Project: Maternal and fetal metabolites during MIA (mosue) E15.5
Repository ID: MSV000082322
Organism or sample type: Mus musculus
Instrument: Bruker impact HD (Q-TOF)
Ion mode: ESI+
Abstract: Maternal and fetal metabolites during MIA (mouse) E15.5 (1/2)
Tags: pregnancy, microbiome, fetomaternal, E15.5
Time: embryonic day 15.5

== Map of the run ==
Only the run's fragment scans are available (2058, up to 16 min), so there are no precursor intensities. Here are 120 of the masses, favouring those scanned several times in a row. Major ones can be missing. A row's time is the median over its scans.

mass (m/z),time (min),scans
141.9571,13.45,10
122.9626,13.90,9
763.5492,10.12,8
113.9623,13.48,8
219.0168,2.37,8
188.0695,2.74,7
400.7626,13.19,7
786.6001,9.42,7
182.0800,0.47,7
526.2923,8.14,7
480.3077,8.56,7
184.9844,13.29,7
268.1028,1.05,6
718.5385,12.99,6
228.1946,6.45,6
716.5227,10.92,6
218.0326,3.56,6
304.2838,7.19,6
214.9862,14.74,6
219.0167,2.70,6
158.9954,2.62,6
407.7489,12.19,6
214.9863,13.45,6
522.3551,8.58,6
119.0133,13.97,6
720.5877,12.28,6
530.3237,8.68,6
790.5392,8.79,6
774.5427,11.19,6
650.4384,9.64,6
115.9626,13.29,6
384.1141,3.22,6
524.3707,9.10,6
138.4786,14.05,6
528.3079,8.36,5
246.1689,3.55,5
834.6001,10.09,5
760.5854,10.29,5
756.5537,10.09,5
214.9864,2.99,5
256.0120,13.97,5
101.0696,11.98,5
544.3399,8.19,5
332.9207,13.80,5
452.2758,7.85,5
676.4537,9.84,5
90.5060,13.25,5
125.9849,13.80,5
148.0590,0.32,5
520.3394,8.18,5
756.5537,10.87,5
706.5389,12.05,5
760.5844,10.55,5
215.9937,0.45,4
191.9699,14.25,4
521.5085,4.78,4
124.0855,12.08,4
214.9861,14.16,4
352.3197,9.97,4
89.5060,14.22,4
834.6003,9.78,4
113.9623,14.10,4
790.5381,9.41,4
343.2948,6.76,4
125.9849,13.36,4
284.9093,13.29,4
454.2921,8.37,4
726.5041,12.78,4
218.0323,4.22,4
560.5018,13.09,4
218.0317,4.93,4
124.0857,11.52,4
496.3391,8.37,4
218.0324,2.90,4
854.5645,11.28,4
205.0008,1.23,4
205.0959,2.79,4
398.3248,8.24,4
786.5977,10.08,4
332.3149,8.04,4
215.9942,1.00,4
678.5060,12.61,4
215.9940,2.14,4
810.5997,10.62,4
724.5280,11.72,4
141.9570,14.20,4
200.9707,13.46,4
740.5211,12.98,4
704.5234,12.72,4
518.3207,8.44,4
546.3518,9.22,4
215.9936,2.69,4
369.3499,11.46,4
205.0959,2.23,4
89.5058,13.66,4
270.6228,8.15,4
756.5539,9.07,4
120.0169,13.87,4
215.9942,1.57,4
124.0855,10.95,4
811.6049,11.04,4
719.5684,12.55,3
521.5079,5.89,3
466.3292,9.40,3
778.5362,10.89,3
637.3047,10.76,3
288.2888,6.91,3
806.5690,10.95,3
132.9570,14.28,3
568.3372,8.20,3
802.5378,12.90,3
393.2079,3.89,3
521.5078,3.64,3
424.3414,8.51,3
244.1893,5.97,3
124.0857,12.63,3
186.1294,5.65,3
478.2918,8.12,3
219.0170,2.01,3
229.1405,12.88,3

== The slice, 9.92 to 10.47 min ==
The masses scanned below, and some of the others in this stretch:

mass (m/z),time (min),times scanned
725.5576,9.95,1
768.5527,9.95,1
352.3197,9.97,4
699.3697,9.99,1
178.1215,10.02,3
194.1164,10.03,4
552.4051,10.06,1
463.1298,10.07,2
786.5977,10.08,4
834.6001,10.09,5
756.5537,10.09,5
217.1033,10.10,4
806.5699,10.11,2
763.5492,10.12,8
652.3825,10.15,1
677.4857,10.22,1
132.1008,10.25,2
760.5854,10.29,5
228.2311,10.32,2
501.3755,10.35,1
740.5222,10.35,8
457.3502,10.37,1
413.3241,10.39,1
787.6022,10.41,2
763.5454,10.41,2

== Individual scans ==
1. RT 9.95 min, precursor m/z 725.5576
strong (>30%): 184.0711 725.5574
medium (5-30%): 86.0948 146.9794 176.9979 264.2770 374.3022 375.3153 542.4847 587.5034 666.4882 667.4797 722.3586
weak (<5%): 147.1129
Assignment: Ion formula probably C41H78N2O6P+.

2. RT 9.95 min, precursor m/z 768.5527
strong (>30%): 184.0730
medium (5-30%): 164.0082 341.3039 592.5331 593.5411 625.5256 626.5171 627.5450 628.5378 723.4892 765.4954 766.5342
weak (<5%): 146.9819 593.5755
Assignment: Ion formula probably C43H79NO8P+. (p = 0.88).
Fragment ions: 184.0730 = C5H15NO4P+ | 341.3039 = C21H41O3+ | 627.5450 = C38H76O4P+ (C5H3NO4 lost) | 628.5378 = C37H75NO4P+ (C6H4O4 lost) | 723.4892 = C41H72O8P+ (C2H7N lost)

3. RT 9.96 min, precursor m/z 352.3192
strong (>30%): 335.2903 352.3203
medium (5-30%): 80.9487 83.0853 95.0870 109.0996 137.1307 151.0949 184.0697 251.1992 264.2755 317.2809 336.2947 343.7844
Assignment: Ion formula probably C22H42NO2+.

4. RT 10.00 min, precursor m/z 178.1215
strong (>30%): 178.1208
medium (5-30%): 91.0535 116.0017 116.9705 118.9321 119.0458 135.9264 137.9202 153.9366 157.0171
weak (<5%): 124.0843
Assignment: Ion formula probably C11H16NO+. This scan alone may not settle the call.

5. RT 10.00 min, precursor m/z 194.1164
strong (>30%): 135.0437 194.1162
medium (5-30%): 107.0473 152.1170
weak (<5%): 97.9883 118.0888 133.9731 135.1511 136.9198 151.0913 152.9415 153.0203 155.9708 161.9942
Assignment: Ion formula probably C11H16NO2+. (p = 0.57).
Fragment ions: 135.0437 = C8H7O2+ (C3H9N lost) | 194.1162 = precursor

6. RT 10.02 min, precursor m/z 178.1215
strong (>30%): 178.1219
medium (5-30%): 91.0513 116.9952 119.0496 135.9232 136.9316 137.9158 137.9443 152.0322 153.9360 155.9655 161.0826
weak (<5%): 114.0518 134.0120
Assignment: Ion formula probably C11H16NO+. This scan alone may not settle the call.

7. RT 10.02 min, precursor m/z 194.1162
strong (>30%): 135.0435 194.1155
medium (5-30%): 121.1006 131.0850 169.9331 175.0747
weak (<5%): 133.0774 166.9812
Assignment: Ion formula probably C11H16NO2+. (p = 0.71).
Fragment ions: 121.1006 = C9H13+ (C2H3NO2 lost) | 131.0850 = C10H11+ (CH5NO2 lost) | 135.0435 = C8H7O2+ (C3H9N lost) | 194.1155 = precursor

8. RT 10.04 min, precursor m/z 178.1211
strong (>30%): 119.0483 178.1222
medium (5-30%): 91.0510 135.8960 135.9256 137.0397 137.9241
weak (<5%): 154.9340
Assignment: Ion formula probably C11H16NO+. This scan alone may not settle the call. (p = 0.65).
Fragment ions: 119.0483 = C8H7O+ (C3H9N lost) | 178.1222 = precursor

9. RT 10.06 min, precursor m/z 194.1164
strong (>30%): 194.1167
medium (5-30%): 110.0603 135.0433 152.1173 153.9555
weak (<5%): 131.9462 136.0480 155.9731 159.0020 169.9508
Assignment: Ion formula probably C11H16NO2+.

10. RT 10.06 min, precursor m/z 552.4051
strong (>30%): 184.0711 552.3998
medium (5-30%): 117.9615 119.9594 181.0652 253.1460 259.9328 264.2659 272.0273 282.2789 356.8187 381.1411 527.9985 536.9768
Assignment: Ion formula probably C28H59NO7P+. This scan alone may not settle the call.

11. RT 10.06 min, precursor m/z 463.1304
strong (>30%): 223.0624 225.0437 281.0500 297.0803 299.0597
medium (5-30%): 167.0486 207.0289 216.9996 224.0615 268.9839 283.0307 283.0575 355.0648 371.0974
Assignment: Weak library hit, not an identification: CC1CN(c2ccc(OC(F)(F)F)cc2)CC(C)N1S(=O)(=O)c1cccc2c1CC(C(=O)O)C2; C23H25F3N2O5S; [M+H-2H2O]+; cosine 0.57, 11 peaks.

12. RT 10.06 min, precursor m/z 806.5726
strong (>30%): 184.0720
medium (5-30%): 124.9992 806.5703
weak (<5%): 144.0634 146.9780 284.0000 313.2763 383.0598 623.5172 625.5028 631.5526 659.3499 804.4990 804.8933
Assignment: Ion C46H81NO8P+, likely [M+H]+ of C46H80NO8P; structure open. (p = 0.74). Likely class: Glycerophospholipids.
Fragment ions: 124.9992 = C2H6O4P+ | 184.0720 = C5H15NO4P+ | 806.5703 = precursor

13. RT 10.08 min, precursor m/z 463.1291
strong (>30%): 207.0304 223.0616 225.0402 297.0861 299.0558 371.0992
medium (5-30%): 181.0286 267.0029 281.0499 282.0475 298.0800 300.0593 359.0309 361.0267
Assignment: Likely siloxane background ion. (p = 0.77)

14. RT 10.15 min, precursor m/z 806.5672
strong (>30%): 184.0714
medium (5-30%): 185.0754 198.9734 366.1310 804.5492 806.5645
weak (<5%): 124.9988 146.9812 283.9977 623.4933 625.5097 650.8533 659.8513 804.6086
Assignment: Ion C46H81NO8P+, likely [M+H]+ of C46H80NO8P; structure open. (p = 0.98). Likely class: Glycerophospholipids.
Fragment ions: 184.0714 = C5H15NO4P+ | 806.5645 = precursor

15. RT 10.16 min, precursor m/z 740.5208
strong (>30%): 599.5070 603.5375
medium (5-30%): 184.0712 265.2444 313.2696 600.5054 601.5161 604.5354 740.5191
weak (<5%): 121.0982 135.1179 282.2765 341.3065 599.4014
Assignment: Ion formula probably C41H75NO8P+.

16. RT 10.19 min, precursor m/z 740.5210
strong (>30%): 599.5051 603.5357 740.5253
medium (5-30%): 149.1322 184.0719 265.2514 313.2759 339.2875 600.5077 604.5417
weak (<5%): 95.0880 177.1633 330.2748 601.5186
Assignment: Ion formula probably C41H75NO8P+. (p = 0.84). Likely class: Glycerophospholipids.
Fragment ions: 149.1322 = C11H17+ | 177.1633 = C13H21+ | 184.0719 = C5H15NO4P+ | 265.2514 = C18H33O+ | 339.2875 = C21H39O3+ | 601.5186 = C39H69O4+ (C2H6NO4P lost) | 603.5357 = C39H71O4+ (C2H4NO4P lost) | 740.5253 = precursor

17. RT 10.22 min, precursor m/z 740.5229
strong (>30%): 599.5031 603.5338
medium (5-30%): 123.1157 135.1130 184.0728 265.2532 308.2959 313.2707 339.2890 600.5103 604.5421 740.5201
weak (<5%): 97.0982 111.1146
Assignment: Ion formula probably C41H75NO8P+. (p = 0.84).
Fragment ions: 123.1157 = C9H15+ | 184.0728 = C5H15NO4P+ | 265.2532 = C18H33O+ | 313.2707 = C19H37O3+ | 339.2890 = C21H39O3+ | 599.5031 = C39H67O4+ (C2H8NO4P lost) | 600.5103 = C35H71NO4P+ (C6H4O4 lost) | 603.5338 = C39H71O4+ (C2H4NO4P lost) | 740.5201 = precursor

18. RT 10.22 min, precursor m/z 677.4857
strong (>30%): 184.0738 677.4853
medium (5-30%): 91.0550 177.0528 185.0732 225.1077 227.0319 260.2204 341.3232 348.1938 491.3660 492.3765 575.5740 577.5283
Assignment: Ion formula probably C35H70N2O8P+.
Fragment ions: 177.0528 = C10H9O3+ | 260.2204 = C14H30NO3+ | 492.3765 = C26H55NO5P+ (C9H15NO3 lost) | 677.4853 = precursor

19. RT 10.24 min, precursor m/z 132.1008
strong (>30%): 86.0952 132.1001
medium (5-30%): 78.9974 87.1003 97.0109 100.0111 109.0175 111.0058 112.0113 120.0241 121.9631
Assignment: Ion formula C6H14NO2+; adduct and structure open. This scan alone may not settle the call.

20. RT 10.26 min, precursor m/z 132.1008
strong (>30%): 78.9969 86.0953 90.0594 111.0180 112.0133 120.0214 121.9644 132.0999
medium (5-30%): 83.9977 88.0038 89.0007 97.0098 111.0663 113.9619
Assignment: Ion formula probably C6H14NO2+. This scan alone may not settle the call. Much of the strong signal is not assigned to this ion.

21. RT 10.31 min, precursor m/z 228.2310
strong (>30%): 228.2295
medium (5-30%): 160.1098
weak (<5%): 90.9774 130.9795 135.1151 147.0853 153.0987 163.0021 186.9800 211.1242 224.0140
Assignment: Ion formula probably C14H30NO+. This scan alone may not settle the call.

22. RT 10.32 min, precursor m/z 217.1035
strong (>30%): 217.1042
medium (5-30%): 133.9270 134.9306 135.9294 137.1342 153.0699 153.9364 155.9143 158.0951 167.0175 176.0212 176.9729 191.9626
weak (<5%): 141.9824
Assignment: Likely inorganic or metal-containing ion. This scan alone may not settle the call. (p = 0.70)

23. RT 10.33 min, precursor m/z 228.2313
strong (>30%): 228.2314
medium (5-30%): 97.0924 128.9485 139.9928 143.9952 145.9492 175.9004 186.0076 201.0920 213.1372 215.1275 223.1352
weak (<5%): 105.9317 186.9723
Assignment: Ion formula probably C14H30NO+. This scan alone may not settle the call.

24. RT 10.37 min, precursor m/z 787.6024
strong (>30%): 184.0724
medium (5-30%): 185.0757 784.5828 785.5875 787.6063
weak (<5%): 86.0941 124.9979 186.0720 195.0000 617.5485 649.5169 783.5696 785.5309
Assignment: Ion formula C44H85NO8P+; adduct and structure open. (p = 0.92) Likely class: Glycerophospholipids. What was isolated is the M+1 isotope of that ion.

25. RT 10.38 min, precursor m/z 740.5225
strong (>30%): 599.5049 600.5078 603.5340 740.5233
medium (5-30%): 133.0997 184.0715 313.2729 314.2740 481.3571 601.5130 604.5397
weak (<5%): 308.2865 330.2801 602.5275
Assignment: Ion formula C41H75NO8P+; adduct and structure open. (p = 0.97). Likely class: Glycerophospholipids. This scan alone may not settle the call.
Fragment ions: 133.0997 = C10H13+ | 184.0715 = C5H15NO4P+ | 313.2729 = C19H37O3+ | 599.5049 = C39H67O4+ (C2H8NO4P lost) | 603.5340 = C39H71O4+ (C2H4NO4P lost) | 740.5233 = precursor

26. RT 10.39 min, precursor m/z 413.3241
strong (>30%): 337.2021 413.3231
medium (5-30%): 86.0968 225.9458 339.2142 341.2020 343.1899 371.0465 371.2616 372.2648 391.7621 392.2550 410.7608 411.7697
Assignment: Not annotated.

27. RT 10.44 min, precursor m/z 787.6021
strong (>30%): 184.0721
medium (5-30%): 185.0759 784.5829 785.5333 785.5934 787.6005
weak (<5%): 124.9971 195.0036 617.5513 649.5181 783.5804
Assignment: Ion formula C44H85NO8P+; adduct and structure open. (p = 0.93) Likely class: Glycerophospholipids. What was isolated is the M+1 isotope of that ion.

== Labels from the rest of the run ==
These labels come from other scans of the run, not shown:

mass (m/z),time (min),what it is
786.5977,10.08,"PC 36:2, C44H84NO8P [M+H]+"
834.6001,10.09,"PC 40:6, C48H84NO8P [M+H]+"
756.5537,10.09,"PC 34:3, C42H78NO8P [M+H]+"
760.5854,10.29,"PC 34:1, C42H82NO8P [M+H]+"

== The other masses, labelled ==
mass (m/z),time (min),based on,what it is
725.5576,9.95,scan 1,tentatively C41H78N2O6P+
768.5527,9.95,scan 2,tentatively C43H79NO8P+
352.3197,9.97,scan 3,tentatively C22H42NO2+
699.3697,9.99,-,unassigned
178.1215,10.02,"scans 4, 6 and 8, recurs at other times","tentatively C11H16NO+ (perhaps background, or a peak's tail)"
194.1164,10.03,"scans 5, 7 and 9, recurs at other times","tentatively C11H16NO2+ (perhaps background, or a peak's tail)"
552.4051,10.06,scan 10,tentatively C28H59NO7P+
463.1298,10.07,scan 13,probably a siloxane background ion
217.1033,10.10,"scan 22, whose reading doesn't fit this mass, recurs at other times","unassigned (perhaps background, or a peak's tail)"
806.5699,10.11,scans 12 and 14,probably C46H80NO8P [M+H]+
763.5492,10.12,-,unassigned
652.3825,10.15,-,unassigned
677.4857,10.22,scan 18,tentatively C35H70N2O8P+
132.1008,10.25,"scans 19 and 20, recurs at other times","probably C6H14NO2+ (perhaps background, or a peak's tail)"
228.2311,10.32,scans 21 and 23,tentatively C14H30NO+
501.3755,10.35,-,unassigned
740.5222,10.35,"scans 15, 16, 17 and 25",tentatively C41H75NO8P+
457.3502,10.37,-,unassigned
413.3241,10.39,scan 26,unassigned
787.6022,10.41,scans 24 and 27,perhaps an isotope peak of C44H85NO8P+
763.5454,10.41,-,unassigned